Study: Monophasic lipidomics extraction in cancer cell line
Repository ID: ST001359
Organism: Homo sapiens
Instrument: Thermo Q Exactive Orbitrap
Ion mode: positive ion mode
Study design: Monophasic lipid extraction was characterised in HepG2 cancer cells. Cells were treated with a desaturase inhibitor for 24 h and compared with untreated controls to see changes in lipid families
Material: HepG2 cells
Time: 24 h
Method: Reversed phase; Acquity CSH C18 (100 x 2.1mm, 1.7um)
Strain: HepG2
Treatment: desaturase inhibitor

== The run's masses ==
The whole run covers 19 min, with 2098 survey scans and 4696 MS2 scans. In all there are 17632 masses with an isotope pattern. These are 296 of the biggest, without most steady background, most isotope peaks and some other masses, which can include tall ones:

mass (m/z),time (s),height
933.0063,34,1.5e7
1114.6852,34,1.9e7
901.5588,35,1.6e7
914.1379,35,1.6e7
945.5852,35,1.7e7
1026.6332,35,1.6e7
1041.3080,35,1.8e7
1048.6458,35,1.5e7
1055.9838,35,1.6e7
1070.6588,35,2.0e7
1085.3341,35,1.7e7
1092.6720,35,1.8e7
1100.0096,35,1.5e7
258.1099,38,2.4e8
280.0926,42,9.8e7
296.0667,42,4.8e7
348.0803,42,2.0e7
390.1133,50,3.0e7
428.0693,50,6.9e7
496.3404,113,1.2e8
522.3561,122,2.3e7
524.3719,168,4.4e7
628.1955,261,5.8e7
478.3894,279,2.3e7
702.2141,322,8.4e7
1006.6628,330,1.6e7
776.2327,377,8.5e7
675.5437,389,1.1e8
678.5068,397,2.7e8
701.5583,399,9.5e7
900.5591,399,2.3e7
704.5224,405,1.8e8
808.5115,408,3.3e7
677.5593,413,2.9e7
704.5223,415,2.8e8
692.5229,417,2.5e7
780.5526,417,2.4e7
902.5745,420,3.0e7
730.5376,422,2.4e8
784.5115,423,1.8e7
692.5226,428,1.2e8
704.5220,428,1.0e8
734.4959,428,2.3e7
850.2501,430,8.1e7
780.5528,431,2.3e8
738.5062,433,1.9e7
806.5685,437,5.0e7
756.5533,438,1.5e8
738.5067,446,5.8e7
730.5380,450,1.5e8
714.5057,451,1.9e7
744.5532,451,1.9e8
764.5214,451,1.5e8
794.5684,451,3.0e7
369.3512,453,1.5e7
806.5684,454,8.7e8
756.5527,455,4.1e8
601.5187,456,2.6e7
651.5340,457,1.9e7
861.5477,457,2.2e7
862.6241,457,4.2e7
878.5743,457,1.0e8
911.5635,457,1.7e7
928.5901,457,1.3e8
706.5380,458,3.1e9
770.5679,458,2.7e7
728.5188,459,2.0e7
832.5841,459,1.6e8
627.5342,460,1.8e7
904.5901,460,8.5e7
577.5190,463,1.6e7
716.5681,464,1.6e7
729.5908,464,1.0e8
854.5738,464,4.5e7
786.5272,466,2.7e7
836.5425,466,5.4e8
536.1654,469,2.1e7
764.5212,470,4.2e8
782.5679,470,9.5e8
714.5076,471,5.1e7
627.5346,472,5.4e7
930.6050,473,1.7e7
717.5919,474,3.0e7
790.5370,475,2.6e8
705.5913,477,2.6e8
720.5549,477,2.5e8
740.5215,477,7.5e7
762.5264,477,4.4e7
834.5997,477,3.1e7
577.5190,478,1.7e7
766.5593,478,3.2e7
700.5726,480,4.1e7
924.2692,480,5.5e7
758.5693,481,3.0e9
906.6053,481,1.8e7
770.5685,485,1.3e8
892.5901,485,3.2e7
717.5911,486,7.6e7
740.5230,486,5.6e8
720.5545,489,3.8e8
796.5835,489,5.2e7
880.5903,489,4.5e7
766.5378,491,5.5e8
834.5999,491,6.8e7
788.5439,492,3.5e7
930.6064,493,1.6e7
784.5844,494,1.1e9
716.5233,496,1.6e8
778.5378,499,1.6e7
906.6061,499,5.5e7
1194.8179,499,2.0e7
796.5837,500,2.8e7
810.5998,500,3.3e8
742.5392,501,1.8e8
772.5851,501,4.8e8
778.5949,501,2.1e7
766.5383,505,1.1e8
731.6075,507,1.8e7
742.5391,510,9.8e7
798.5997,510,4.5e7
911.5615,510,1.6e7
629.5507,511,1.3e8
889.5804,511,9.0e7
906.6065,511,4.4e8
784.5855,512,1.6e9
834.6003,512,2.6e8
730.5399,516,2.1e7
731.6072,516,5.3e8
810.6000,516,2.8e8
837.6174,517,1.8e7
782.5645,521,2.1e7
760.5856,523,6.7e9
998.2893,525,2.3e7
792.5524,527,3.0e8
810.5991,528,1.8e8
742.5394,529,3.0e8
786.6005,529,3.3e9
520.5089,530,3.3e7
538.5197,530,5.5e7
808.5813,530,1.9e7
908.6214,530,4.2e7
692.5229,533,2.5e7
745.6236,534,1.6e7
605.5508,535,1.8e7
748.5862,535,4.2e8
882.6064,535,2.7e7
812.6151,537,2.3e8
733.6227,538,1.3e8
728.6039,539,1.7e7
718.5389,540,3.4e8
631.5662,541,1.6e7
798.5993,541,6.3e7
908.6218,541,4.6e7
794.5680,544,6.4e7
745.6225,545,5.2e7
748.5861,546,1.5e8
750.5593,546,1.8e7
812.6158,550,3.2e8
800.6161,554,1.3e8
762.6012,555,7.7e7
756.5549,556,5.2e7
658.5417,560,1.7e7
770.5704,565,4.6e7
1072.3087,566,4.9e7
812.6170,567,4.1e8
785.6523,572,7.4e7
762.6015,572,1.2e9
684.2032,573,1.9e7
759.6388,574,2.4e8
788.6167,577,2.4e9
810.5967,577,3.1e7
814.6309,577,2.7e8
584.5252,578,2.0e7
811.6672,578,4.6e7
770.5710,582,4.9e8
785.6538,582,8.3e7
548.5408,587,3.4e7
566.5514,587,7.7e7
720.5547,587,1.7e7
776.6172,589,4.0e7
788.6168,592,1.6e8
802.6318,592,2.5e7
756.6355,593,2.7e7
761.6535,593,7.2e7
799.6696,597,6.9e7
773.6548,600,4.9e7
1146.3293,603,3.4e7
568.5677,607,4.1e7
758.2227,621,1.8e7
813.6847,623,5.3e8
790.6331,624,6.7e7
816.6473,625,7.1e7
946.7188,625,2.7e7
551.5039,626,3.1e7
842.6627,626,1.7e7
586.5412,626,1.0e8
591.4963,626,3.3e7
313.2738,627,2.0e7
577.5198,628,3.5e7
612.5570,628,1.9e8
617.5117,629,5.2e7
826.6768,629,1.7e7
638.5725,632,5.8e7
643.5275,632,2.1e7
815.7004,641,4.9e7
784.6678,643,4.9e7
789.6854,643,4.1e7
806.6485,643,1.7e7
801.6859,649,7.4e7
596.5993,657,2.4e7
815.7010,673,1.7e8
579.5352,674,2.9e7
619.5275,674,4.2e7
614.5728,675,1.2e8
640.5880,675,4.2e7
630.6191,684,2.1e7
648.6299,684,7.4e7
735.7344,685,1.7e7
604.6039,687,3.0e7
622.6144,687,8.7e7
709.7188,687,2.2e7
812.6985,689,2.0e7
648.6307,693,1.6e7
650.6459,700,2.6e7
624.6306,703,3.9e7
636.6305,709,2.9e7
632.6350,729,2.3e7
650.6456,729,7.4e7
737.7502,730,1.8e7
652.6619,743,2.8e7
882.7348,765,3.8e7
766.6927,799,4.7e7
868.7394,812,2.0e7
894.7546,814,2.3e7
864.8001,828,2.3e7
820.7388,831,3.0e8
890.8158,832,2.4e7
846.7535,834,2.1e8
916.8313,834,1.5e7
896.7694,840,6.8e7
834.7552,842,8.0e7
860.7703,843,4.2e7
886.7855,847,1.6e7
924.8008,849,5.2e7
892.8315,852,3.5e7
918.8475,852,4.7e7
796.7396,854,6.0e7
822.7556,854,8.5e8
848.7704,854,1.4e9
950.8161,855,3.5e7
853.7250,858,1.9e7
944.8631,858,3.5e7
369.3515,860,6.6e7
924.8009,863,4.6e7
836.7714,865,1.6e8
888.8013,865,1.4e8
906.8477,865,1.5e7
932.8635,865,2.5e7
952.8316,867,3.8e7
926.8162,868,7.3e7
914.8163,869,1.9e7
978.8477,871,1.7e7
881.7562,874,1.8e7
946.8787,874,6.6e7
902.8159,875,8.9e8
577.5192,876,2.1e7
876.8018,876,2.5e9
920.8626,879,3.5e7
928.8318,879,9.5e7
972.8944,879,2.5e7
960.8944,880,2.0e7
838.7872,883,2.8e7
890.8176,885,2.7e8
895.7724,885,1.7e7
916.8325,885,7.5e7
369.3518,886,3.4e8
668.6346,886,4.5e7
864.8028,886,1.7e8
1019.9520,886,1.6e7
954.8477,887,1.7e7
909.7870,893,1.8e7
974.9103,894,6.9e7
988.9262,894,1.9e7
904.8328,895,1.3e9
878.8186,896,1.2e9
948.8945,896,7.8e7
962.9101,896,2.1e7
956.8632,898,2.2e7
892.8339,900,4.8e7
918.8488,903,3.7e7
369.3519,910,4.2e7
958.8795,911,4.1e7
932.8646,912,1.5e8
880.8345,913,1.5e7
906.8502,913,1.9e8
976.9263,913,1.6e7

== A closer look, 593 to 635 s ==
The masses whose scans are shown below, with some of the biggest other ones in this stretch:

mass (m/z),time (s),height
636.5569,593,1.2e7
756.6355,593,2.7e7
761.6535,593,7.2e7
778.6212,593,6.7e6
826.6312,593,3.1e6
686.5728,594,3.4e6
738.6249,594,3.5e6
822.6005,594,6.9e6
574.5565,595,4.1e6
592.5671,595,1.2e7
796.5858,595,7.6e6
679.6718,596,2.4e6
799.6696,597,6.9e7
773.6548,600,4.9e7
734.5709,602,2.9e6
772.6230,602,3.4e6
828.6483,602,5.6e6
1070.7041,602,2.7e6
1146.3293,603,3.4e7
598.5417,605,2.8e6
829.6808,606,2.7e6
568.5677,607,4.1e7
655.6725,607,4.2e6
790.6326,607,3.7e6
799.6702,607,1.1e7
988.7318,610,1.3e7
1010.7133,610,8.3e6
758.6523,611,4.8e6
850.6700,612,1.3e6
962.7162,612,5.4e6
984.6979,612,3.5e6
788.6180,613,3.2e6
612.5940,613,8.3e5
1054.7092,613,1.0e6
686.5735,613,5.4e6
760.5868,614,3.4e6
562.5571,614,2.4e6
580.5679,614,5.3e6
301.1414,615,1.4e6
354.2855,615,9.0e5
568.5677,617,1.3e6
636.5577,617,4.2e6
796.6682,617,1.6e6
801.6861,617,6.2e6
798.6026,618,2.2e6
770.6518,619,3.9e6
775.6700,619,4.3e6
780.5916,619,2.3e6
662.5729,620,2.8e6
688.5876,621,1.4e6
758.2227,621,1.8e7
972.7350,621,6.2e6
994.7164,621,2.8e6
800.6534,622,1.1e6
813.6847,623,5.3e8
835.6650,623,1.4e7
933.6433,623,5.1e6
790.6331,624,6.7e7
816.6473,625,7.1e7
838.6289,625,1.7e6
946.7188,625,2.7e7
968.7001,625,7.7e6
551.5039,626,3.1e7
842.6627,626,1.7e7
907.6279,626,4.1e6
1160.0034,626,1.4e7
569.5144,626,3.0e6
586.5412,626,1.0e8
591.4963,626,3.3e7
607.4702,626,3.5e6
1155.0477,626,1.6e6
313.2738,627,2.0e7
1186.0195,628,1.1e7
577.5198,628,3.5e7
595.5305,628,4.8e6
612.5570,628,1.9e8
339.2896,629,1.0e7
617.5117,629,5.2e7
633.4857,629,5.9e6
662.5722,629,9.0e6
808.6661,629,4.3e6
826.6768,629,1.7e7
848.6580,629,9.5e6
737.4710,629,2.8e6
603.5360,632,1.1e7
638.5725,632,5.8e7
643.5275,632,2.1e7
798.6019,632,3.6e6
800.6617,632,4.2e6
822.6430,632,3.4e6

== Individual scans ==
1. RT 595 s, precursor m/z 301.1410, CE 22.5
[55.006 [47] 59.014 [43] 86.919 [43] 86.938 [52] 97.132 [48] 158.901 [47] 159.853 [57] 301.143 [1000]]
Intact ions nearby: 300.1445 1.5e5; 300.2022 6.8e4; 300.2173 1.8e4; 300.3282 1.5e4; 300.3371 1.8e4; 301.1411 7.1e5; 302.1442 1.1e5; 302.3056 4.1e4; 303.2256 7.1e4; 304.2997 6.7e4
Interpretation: Tentative composition C16H22NaO4+. A better scan would help confirm this.

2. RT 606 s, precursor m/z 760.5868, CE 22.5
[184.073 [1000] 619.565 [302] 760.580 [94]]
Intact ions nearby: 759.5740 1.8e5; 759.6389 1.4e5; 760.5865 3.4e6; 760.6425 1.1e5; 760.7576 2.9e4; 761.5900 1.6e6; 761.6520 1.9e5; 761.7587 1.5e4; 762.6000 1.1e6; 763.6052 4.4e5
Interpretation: The ion is C42H83NO8P+. Class: Glycerophospholipids.
Assigned peaks: 760.580: precursor; 619.565: C40H75O4+ (C2H8NO4P lost); 184.073: C5H15NO4P+

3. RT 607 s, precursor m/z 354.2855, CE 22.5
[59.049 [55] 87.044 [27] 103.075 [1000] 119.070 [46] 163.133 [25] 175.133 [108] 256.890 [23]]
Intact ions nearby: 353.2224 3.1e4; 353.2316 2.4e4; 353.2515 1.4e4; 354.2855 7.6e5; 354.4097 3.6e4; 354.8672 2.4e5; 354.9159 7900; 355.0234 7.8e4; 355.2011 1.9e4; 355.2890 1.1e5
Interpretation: C17H40NO6+; most likely C17H36O6 as [M+NH4]+. No structure assigned. Class: Organooxygen compounds.
Candidates for C17H36O6 [M+NH4]+, with the chance of each: 24% CCCCOCCOCCOCOCCOCCOCCCC; 76% other
Assigned peaks: 175.133: C9H19O3+; 119.070: C5H11O3+; 103.075: C5H11O2+; 59.049: C3H7O+

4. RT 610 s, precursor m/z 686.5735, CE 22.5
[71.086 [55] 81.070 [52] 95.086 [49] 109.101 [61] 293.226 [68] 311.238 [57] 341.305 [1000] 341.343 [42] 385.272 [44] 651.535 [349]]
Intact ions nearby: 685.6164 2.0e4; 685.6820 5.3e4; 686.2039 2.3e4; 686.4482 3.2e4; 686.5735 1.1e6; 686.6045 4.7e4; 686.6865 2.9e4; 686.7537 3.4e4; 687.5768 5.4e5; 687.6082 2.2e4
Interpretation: diacylglycerol; DG 18:0_22:6; C43H72O5; [M+NH4]+. Chain lengths come from the fragments; sn-positions and double-bond positions are open.
Assigned peaks: 651.535: C43H71O4+ (H2O + NH3 lost); 385.272: C25H37O3+; 341.343: C22H45O2+; 341.305: C21H41O3+; 311.238: C22H31O+; 293.226: C22H29+; 109.101: C8H13+; 95.086: C7H11+; 81.070: C6H9+; 71.086: C5H11+

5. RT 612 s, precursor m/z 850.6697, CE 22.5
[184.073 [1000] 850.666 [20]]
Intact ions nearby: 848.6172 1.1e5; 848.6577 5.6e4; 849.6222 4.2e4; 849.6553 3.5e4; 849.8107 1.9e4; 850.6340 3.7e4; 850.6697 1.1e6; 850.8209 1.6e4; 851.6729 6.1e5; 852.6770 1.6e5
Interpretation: ether phosphatidylcholine; PC O-42:5; C50H92NO7P; [M+H]+.
Assigned peaks: 850.666: precursor; 184.073: C5H15NO4P+

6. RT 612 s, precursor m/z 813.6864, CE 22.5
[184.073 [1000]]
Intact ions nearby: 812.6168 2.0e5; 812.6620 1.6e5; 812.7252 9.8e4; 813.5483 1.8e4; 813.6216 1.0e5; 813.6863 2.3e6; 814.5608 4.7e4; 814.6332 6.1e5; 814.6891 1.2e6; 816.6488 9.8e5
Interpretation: [M+H]+ of SM 42:2;O2, C47H93N2O6P.
Assigned peaks: 184.073: C5H15NO4P+

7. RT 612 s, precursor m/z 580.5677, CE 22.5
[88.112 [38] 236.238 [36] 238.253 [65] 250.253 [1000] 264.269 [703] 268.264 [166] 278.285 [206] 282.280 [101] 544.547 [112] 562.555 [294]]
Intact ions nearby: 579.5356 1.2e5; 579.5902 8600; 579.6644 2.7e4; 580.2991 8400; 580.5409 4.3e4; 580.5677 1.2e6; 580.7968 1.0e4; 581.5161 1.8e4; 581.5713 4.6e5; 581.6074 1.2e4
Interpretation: ceramide; Cer 37:1;O2; C37H73NO3; [M+H]+. Sum composition; the individual chains are not resolved.
Assigned peaks: 562.555: C37H72NO2+ (H2O lost); 544.547: C37H70NO+ (2 H2O lost); 282.280: C18H36NO+; 278.285: C19H36N+; 268.264: C17H34NO+; 264.269: C18H34N+; 250.253: C17H32N+; 238.253: C16H32N+

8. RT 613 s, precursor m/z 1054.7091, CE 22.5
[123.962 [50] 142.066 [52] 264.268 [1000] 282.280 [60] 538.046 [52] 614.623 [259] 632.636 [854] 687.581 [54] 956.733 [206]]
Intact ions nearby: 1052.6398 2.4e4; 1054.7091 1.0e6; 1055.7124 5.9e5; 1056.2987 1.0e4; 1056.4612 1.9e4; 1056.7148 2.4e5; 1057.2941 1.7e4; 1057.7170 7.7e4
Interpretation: Losses from the precursor: H3PO4 to 956.733. Small ions: 142.066 C10H8N+.

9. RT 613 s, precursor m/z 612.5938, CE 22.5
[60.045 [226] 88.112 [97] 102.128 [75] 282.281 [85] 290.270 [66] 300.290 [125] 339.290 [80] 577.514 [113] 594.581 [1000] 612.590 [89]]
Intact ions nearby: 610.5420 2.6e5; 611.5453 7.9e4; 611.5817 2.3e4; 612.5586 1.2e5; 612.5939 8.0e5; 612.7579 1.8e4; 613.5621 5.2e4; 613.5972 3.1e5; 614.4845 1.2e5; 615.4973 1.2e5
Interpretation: [M+H]+ of Cer 38:0;O3, C38H77NO4.
Assigned peaks: 612.590: precursor; 594.581: C38H76NO3+ (H2O lost); 300.290: C18H38NO2+; 290.270: C16H36NO3+; 282.281: C18H36NO+; 102.128: C6H16N+; 88.112: C5H14N+; 60.045: C2H6NO+

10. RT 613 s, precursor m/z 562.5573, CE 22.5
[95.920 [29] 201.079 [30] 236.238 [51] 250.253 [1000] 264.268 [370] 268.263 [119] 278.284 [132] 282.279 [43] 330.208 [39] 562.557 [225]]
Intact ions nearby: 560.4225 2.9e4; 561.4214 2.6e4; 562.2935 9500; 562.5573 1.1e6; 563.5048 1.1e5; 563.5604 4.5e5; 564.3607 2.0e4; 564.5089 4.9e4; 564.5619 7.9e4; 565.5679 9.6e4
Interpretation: Elutes with scan 7, and the two masses fit one molecule, C37H73NO3, as [M+H]+ there and [M+H-H2O]+ here. So this ion is probably C37H72NO2+.
Assigned peaks: 562.557: precursor; 282.279: C18H36NO+; 278.284: C19H36N+; 268.263: C17H34NO+; 264.268: C18H34N+; 250.253: C17H32N+; 236.238: C16H30N+

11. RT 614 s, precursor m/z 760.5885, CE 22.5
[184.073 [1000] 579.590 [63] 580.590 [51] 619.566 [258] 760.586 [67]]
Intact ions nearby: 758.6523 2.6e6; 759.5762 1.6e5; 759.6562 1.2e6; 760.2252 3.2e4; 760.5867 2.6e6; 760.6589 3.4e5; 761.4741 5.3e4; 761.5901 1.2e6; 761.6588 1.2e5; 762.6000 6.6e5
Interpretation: The ion is C42H83NO8P+. Class: Glycerophospholipids.
Assigned peaks: 760.586: precursor; 619.566: C40H75O4+ (C2H8NO4P lost); 184.073: C5H15NO4P+

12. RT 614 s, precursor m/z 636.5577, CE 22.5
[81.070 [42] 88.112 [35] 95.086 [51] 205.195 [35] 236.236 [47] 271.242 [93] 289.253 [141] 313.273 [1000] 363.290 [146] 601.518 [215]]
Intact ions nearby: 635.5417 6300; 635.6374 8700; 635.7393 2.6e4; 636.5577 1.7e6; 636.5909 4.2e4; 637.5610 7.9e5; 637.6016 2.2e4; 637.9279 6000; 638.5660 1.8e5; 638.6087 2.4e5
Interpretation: Level 3: DG 16:0_20:3 | C39H70O5 | [M+NH4]+.
Assigned peaks: 601.518: C39H69O4+ (H2O + NH3 lost); 363.290: C23H39O3+; 313.273: C19H37O3+; 289.253: C20H33O+; 271.242: C20H31+; 95.086: C7H11+; 81.070: C6H9+

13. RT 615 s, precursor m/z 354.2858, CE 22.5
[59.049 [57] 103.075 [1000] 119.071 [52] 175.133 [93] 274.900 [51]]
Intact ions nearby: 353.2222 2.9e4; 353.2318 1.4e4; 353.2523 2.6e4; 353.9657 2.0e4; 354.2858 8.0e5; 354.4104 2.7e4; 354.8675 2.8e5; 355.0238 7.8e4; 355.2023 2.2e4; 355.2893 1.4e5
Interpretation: C17H40NO6+; most likely C17H36O6 as [M+NH4]+. No structure assigned. Class: Organooxygen compounds.
Candidates for C17H36O6 [M+NH4]+, with the chance of each: 24% CCCCOCCOCCOCOCCOCCOCCCC; 76% other
Assigned peaks: 175.133: C9H19O3+; 119.071: C5H11O3+; 103.075: C5H11O2+; 59.049: C3H7O+

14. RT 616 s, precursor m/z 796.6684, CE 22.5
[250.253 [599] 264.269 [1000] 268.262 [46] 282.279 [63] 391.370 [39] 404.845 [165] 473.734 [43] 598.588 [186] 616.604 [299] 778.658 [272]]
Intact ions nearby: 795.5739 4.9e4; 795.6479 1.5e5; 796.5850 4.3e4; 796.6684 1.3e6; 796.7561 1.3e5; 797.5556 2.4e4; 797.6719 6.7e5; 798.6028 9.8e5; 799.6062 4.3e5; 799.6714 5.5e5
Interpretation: Fragments are those of a hexosylceramide. Mass fits HexCer 41:2;O2, C47H89NO8, as [M+H]+.
Assigned peaks: 778.658: C47H88NO7+ (H2O lost); 616.604: C41H78NO2+ (C6H12O6 lost); 282.279: C18H36NO+; 268.262: C17H34NO+; 264.269: C18H34N+; 250.253: C17H32N+

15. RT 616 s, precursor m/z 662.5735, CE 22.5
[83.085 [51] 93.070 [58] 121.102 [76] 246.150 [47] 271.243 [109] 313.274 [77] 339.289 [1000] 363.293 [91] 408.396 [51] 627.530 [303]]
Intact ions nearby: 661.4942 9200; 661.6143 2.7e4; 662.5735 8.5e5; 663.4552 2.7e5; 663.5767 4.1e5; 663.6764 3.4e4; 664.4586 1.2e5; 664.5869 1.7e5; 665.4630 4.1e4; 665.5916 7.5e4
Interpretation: The fragments point to diacylglycerol: DG 18:1_20:3, C41H72O5, [M+NH4]+.
Assigned peaks: 339.289: C21H39O3+; 313.274: C19H37O3+; 271.243: C20H31+; 246.150: C15H20NO2+; 121.102: C9H13+; 93.070: C7H9+; 83.085: C6H11+

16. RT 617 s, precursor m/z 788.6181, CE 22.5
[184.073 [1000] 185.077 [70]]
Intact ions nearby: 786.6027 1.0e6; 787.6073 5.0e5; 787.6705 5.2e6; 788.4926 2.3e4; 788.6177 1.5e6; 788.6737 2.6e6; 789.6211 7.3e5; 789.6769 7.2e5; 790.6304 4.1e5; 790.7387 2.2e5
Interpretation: C44H87NO8P+; most likely C44H86NO8P as [M+H]+. No structure assigned. Class: Glycerophospholipids.
Assigned peaks: 184.073: C5H15NO4P+

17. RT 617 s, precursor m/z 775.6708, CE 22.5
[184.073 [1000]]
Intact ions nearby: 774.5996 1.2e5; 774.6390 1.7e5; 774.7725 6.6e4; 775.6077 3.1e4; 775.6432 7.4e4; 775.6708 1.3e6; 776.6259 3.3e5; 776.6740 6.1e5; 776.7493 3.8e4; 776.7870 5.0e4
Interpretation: [M+H]+ of SM 39:0;O2, C44H91N2O6P.
Assigned peaks: 184.073: C5H15NO4P+

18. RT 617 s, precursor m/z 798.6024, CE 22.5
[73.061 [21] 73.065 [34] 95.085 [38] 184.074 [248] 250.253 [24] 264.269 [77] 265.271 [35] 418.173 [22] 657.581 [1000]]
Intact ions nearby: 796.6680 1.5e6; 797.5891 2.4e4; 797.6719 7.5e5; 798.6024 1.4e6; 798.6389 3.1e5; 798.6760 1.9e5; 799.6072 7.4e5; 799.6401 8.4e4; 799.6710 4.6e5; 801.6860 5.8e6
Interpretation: The ion is C45H85NO8P+. Class: Glycerophospholipids.
Assigned peaks: 657.581: C43H77O4+ (C2H8NO4P lost); 264.269: C18H34N+; 184.074: C5H15NO4P+

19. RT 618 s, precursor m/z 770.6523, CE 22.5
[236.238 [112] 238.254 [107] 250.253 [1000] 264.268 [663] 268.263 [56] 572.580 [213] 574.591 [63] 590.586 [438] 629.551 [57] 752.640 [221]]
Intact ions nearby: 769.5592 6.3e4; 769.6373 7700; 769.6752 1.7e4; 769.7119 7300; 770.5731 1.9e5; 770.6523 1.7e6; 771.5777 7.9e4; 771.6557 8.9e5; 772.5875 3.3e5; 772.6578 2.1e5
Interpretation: Level 3: HexCer 39:1;O2 | C45H87NO8 | [M+H]+. Only the total of carbons and double bonds is known.
Assigned peaks: 752.640: C45H86NO7+ (H2O lost); 590.586: C39H76NO2+ (C6H12O6 lost); 574.591: C39H76NO+ (C6H12O7 lost); 572.580: C39H74NO+ (C6H14O7 lost); 268.263: C17H34NO+; 264.268: C18H34N+; 250.253: C17H32N+; 238.254: C16H32N+; 236.238: C16H30N+

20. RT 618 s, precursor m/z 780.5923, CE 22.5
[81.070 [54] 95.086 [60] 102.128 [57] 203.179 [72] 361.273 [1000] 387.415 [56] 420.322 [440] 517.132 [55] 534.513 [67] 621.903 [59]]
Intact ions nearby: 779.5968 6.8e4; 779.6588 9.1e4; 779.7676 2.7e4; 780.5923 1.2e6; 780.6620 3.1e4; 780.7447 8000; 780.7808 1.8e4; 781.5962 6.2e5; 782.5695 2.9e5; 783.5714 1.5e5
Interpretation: The ion is C45H83NO7P+. Class: Glycerophospholipids.
Assigned peaks: 420.322: C22H47NO4P+; 361.273: C23H37O3+; 203.179: C15H23+; 102.128: C6H16N+; 95.086: C7H11+; 81.070: C6H9+

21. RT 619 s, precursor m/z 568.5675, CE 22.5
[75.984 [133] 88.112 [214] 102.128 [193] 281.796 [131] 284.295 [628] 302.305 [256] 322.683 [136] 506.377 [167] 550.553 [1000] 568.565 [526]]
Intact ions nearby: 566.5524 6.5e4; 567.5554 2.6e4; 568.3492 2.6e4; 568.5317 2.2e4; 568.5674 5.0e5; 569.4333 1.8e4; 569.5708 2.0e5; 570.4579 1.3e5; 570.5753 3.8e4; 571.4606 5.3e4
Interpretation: C36H74NO3+; most likely C36H73NO3 as [M+H]+. No structure assigned. Class: Sphingolipids.
Assigned peaks: 568.565: precursor; 550.553: C36H72NO2+ (H2O lost); 302.305: C18H40NO2+; 284.295: C18H38NO+; 102.128: C6H16N+; 88.112: C5H14N+

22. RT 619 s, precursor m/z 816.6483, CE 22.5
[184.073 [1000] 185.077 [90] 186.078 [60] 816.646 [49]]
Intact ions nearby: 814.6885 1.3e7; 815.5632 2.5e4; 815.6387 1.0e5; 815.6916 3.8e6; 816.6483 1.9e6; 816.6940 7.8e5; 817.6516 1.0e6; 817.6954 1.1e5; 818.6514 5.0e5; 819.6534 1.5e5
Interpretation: C46H91NO8P+; most likely C46H90NO8P as [M+H]+. No structure assigned. Class: Glycerophospholipids.
Assigned peaks: 816.646: precursor; 184.073: C5H15NO4P+

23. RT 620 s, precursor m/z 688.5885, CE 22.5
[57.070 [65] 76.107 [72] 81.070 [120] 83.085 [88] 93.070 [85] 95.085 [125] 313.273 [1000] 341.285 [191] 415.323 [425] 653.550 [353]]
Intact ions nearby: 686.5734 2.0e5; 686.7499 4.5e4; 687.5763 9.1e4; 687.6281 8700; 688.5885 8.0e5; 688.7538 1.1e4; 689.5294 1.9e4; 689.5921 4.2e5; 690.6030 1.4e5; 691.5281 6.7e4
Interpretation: DG 16:0_24:5, C43H74O5, [M+NH4]+; diacylglycerol by its class-specific fragments.
Assigned peaks: 653.550: C43H73O4+ (H2O + NH3 lost); 415.323: C27H43O3+; 341.285: C24H37O+; 313.273: C19H37O3+; 95.085: C7H11+; 93.070: C7H9+; 83.085: C6H11+; 81.070: C6H9+; 57.070: C4H9+

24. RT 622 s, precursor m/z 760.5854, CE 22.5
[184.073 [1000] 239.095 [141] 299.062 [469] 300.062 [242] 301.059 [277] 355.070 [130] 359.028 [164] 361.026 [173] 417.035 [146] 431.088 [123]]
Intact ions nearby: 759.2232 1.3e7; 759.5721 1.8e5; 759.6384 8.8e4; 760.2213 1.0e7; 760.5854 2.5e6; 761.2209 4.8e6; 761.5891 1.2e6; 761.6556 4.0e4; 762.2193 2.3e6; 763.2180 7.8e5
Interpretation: The ion is C42H83NO8P+. The spectrum may be mixed.

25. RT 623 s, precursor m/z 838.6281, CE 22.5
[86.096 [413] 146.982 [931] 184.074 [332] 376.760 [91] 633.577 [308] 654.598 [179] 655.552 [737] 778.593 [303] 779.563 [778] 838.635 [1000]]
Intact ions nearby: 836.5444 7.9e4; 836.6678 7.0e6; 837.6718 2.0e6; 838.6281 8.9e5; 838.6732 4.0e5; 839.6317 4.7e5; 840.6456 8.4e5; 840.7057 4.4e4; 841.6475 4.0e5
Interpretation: Comes out with scan 22, and the two masses fit one molecule, C46H90NO8P, as [M+H]+ there and [M+Na]+ here. [M+Na]+ of PC 38:1, C46H90NO8P. Another ion of the same compound would help confirm this.
Assigned peaks: 838.635: precursor; 146.982: C2H5NaO4P+; 86.096: C5H12N+

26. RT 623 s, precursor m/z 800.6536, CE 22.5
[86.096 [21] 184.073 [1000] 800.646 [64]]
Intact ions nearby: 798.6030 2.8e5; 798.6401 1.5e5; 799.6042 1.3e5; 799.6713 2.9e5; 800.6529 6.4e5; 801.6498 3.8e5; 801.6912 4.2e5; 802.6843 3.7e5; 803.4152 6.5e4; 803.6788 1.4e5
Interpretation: ether phosphatidylcholine; PC O-38:2; C46H90NO7P; [M+H]+.
Assigned peaks: 800.646: precursor; 184.073: C5H15NO4P+

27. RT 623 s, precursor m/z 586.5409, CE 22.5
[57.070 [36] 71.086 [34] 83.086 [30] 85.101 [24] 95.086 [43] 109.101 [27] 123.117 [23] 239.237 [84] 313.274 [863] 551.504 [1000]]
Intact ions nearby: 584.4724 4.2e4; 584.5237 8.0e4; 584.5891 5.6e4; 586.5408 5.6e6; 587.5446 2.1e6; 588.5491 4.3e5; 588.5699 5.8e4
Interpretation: Level 3: DG 16:0_16:0 | C35H68O5 | [M+NH4]+.
Assigned peaks: 551.504: C35H67O4+ (H2O + NH3 lost); 313.274: C19H37O3+; 239.237: C16H31O+; 95.086: C7H11+

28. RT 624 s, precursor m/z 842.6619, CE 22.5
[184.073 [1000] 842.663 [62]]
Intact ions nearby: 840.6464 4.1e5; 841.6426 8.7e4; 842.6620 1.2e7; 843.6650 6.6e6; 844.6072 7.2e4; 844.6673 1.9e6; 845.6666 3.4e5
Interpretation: C48H93NO8P+; most likely C48H92NO8P as [M+H]+. No structure assigned. Class: Glycerophospholipids.
Assigned peaks: 842.663: precursor; 184.073: C5H15NO4P+

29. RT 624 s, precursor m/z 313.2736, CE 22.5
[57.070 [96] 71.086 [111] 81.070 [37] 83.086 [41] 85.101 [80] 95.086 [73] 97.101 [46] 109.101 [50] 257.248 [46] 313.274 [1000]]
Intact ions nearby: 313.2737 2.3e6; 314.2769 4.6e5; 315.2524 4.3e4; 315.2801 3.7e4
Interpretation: Appears at about the same time as scan 27, whose fragments include this mass, so it may be a piece formed before the scan. From this scan alone: The ion is C19H37O3+. Class: Glycerolipids. Possibly formed in the source.
Assigned peaks: 313.274: precursor; 257.248: C16H33O2+ (C3H4O lost); 109.101: C8H13+; 97.101: C7H13+; 95.086: C7H11+; 85.101: C6H13+; 83.086: C6H11+; 81.070: C6H9+; 71.086: C5H11+; 57.070: C4H9+

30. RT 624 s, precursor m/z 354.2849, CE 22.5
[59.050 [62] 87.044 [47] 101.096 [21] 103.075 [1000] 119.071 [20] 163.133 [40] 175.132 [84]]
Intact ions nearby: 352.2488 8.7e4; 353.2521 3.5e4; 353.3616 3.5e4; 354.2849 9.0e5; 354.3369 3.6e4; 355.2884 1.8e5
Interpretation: C17H40NO6+; most likely C17H36O6 as [M+NH4]+. No structure assigned. Class: Organooxygen compounds.
Candidates for C17H36O6 [M+NH4]+, with the chance of each: 24% CCCCOCCOCCOCOCCOCCOCCCC; 76% other
Assigned peaks: 175.132: C9H19O3+; 163.133: C8H19O3+ (C9H21NO3 lost); 103.075: C5H11O2+; 87.044: C4H7O2+; 59.050: C3H7O+

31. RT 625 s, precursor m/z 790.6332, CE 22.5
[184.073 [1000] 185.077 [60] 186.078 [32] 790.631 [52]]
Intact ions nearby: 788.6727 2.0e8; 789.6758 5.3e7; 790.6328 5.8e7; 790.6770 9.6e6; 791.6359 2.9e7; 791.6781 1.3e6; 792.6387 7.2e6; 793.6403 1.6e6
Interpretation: The ion is C44H89NO8P+. Class: Glycerophospholipids.
Assigned peaks: 790.631: precursor; 184.073: C5H15NO4P+

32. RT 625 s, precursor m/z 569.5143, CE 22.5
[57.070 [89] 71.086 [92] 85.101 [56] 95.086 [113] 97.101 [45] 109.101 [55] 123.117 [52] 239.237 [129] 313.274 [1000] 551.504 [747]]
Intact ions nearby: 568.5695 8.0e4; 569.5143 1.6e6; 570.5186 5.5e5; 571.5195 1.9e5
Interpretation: Comes out with scan 27, and together they fit one molecule, C35H68O5, as [M+NH4]+ there and [M+H]+ here. That would make the ion C35H69O5+.
Assigned peaks: 551.504: C35H67O4+ (H2O lost); 313.274: C19H37O3+; 239.237: C16H31O+; 123.117: C9H15+; 109.101: C8H13+; 97.101: C7H13+; 95.086: C7H11+; 85.101: C6H13+; 71.086: C5H11+; 57.070: C4H9+

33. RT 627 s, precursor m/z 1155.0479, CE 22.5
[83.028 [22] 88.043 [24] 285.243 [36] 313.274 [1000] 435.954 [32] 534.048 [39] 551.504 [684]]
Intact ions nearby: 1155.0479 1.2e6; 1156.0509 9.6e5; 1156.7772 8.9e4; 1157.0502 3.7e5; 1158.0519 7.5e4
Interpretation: Elutes with scan 27, and together they fit one molecule, C35H68O5, as [M+NH4]+ there and [2M+NH4]+ here. So this ion is probably C70H140NO10+.
Assigned peaks: 313.274: C19H37O3+

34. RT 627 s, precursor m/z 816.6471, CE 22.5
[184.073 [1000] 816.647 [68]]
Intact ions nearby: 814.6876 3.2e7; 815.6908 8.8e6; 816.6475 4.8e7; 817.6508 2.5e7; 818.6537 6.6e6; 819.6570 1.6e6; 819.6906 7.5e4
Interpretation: Elutes with scan 25, and the two masses fit one molecule, C46H90NO8P, as [M+Na]+ there and [M+H]+ here. So this ion is probably C46H91NO8P+.
Assigned peaks: 816.647: precursor; 184.073: C5H15NO4P+

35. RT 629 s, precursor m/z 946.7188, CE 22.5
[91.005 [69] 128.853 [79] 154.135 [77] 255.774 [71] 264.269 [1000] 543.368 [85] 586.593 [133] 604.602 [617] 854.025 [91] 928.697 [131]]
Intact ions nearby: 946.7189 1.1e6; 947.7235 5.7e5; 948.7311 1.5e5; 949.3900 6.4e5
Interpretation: C52H100NO13+; most likely C52H99NO13 as [M+H]+. No structure assigned. Class: Sphingolipids.
Assigned peaks: 604.602: C40H78NO2+; 586.593: C40H76NO+; 264.269: C18H34N+

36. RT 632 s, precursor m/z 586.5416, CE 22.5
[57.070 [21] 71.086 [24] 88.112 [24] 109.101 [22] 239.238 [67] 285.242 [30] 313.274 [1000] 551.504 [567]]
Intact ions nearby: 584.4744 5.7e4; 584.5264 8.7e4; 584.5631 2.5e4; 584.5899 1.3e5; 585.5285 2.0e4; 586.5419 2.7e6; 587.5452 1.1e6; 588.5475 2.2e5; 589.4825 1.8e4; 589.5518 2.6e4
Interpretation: Level 3: DG 16:0_16:0 | C35H68O5 | [M+NH4]+.
Assigned peaks: 551.504: C35H67O4+ (H2O + NH3 lost); 313.274: C19H37O3+; 239.238: C16H31O+

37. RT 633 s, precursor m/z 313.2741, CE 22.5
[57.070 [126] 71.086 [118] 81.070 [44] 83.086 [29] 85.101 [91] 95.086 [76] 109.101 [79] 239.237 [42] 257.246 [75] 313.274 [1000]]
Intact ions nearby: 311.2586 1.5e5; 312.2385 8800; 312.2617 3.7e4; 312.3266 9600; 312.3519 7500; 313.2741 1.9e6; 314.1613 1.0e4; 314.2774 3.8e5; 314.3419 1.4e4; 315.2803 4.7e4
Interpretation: Appears at about the same time as scan 27, whose fragments include this mass, so it may be a piece broken off in the ion source. Going by this scan only: The ion is C19H37O3+. Class: Glycerolipids. Possibly formed in the source.
Assigned peaks: 313.274: precursor; 257.246: C16H33O2+ (C3H4O lost); 239.237: C16H31O+ (C3H6O2 lost); 109.101: C8H13+; 95.086: C7H11+; 85.101: C6H13+; 83.086: C6H11+; 81.070: C6H9+; 71.086: C5H11+; 57.070: C4H9+

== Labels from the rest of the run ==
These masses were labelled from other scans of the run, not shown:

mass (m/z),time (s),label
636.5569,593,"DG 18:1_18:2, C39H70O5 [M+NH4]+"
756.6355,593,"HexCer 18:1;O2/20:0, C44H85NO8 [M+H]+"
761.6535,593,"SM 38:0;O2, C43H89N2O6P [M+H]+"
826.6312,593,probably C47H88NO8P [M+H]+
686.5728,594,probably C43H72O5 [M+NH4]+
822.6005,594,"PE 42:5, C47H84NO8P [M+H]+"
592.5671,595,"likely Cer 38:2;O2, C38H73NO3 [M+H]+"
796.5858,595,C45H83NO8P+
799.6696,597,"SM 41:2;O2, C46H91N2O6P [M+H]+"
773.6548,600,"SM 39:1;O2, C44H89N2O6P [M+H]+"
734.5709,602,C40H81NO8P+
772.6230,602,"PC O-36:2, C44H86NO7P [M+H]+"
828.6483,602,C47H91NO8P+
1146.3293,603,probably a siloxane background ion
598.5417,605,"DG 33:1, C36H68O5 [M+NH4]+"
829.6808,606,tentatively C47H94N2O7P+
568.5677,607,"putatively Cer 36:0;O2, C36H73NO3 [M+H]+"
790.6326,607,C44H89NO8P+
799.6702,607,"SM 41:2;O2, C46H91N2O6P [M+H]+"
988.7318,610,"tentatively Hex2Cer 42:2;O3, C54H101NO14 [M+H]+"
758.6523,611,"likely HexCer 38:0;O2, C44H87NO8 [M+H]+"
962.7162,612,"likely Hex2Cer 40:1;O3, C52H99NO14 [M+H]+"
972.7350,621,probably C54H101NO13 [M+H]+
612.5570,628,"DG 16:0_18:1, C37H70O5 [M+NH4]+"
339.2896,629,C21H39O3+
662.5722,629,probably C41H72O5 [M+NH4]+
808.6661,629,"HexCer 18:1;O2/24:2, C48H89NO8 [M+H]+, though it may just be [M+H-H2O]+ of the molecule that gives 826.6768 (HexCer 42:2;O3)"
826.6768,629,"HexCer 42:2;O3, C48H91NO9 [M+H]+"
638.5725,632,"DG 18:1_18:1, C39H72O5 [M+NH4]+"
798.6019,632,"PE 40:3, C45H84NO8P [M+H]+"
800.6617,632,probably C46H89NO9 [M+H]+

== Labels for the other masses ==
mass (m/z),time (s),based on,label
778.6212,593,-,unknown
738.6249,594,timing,probably [M+H-H2O]+ of the molecule that gives 756.6355 (HexCer 18:1;O2/20:0)
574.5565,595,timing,probably [M+H-H2O]+ of the molecule that gives 592.5671 (likely Cer 38:2;O2)
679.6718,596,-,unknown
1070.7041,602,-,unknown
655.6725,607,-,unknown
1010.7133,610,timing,probably [M+Na]+ of the molecule that gives 988.7318 (tentatively Hex2Cer 42:2;O3)
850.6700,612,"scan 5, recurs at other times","PC O-42:5, C50H92NO7P [M+H]+ (perhaps background, or a peak's tail)"
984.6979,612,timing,probably [M+Na]+ of the molecule that gives 962.7162 (likely Hex2Cer 40:1;O3)
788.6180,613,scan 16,probably C44H86NO8P [M+H]+
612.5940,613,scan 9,"Cer 38:0;O3, C38H77NO4 [M+H]+"
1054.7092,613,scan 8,unknown
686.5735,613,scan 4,"DG 18:0_22:6, C43H72O5 [M+NH4]+"
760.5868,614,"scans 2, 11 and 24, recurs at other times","C42H83NO8P+ (perhaps background, or a peak's tail)"
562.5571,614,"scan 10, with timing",probably [M+H-H2O]+ of the molecule that gives 580.5679 (Cer 37:1;O2)
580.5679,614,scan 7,"Cer 37:1;O2, C37H73NO3 [M+H]+"
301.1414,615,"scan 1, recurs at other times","tentatively C16H22NaO4+ (perhaps background, or a peak's tail)"
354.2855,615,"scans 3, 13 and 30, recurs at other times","probably C17H36O6 [M+NH4]+ (perhaps background, or a peak's tail)"
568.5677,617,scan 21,probably C36H73NO3 [M+H]+
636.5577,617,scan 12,"DG 16:0_20:3, C39H70O5 [M+NH4]+"
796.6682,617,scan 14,"HexCer 41:2;O2, C47H89NO8 [M+H]+"
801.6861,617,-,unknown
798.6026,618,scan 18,C45H85NO8P+
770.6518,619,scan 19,"HexCer 39:1;O2, C45H87NO8 [M+H]+"
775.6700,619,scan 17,"SM 39:0;O2, C44H91N2O6P [M+H]+"
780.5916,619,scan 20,C45H83NO7P+
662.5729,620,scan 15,"DG 18:1_20:3, C41H72O5 [M+NH4]+"
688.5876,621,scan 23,"DG 16:0_24:5, C43H74O5 [M+NH4]+"
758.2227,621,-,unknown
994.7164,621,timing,probably [M+Na]+ of the molecule that gives 972.7350 (C54H101NO13)
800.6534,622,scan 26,"PC O-38:2, C46H90NO7P [M+H]+"
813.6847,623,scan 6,"SM 42:2;O2, C47H93N2O6P [M+H]+"
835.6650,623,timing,probably [M+Na]+ of the molecule that gives 813.6847 (SM 42:2;O2)
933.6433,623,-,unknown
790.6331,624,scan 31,C44H89NO8P+
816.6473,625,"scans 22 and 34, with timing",probably [M+H]+ of the molecule that gives 838.6289 (likely PC 38:1)
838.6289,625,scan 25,"likely PC 38:1, C46H90NO8P [M+Na]+"
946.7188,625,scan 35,probably C52H99NO13 [M+H]+
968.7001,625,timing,probably [M+Na]+ of the molecule that gives 946.7188 (C52H99NO13)
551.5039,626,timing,probably [M+H-H2O]+ of the molecule that gives 586.5412 (DG 16:0_16:0)
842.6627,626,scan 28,probably C48H92NO8P [M+H]+
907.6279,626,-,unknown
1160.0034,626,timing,probably [2M+Na]+ of the molecule that gives 586.5412 (DG 16:0_16:0)
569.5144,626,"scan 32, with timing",probably [M+H]+ of the molecule that gives 586.5412 (DG 16:0_16:0)
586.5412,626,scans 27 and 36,"DG 16:0_16:0, C35H68O5 [M+NH4]+"
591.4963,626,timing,probably [M+Na]+ of the molecule that gives 586.5412 (DG 16:0_16:0)
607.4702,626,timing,probably [M+K]+ of the molecule that gives 586.5412 (DG 16:0_16:0)
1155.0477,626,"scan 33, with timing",probably [2M+NH4]+ of the molecule that gives 586.5412 (DG 16:0_16:0)
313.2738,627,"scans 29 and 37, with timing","C19H37O3+, probably an in-source fragment of the molecule that gives 586.5412 (DG 16:0_16:0)"
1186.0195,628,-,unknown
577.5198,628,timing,probably [M+H-H2O]+ of the molecule that gives 612.5570 (DG 16:0_18:1)
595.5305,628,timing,probably [M+H]+ of the molecule that gives 612.5570 (DG 16:0_18:1)
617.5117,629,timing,probably [M+Na]+ of the molecule that gives 612.5570 (DG 16:0_18:1)
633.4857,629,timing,probably [M+K]+ of the molecule that gives 612.5570 (DG 16:0_18:1)
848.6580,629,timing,probably [M+Na]+ of the molecule that gives 826.6768 (HexCer 42:2;O3)
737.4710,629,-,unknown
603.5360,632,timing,probably [M+H-H2O]+ of the molecule that gives 638.5725 (DG 18:1_18:1)
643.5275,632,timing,probably [M+Na]+ of the molecule that gives 638.5725 (DG 18:1_18:1)
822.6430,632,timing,probably [M+Na]+ of the molecule that gives 800.6617 (C46H89NO9)

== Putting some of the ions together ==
- At 593 s, 2 masses probably come from one molecule, HexCer 18:1;O2/20:0 (C44H85NO8): 756.6355 [M+H]+ and 738.6249 [M+H-H2O]+.
- At 595 s, 2 masses probably come from one molecule, likely Cer 38:2;O2 (C38H73NO3): 592.5671 [M+H]+ and 574.5565 [M+H-H2O]+.
- At 610 s, 2 masses probably come from one molecule, tentatively Hex2Cer 42:2;O3 (C54H101NO14): 988.7318 [M+H]+ and 1010.7133 [M+Na]+.
- At 612 s, 2 masses probably come from one molecule, likely Hex2Cer 40:1;O3 (C52H99NO14): 962.7162 [M+H]+ and 984.6979 [M+Na]+.
- At 614 s, 2 masses probably come from one molecule, Cer 37:1;O2 (C37H73NO3): 580.5679 [M+H]+ and 562.5571 [M+H-H2O]+.
- At 621 s, 2 masses probably come from one molecule, C54H101NO13: 972.7350 [M+H]+ and 994.7164 [M+Na]+.
- At 623 s, 2 masses probably come from one molecule, SM 42:2;O2 (C47H93N2O6P): 813.6847 [M+H]+ and 835.6650 [M+Na]+.
- At 625 s, 2 masses probably come from one molecule, likely PC 38:1 (C46H90NO8P): 838.6289 [M+Na]+ and 816.6473 [M+H]+.
- At 625 s, 2 masses probably come from one molecule, C52H99NO13: 946.7188 [M+H]+ and 968.7001 [M+Na]+.
- At 626 s, 8 masses probably come from one molecule, DG 16:0_16:0 (C35H68O5): 586.5412 [M+NH4]+, 569.5144 [M+H]+, 591.4963 [M+Na]+, 607.4702 [M+K]+, 551.5039 [M+H-H2O]+, 1160.0034 [2M+Na]+, 1155.0477 [2M+NH4]+ and 313.2738 fragment.
- At 628 s, 5 masses probably come from one molecule, DG 16:0_18:1 (C37H70O5): 612.5570 [M+NH4]+, 595.5305 [M+H]+, 617.5117 [M+Na]+, 633.4857 [M+K]+ and 577.5198 [M+H-H2O]+.
- At 629 s, 2 masses probably come from one molecule, HexCer 42:2;O3 (C48H91NO9): 826.6768 [M+H]+ and 848.6580 [M+Na]+.
- At 632 s, 3 masses probably come from one molecule, DG 18:1_18:1 (C39H72O5): 638.5725 [M+NH4]+, 643.5275 [M+Na]+ and 603.5360 [M+H-H2O]+.
- At 632 s, 2 masses probably come from one molecule, C46H89NO9: 800.6617 [M+H]+ and 822.6430 [M+Na]+.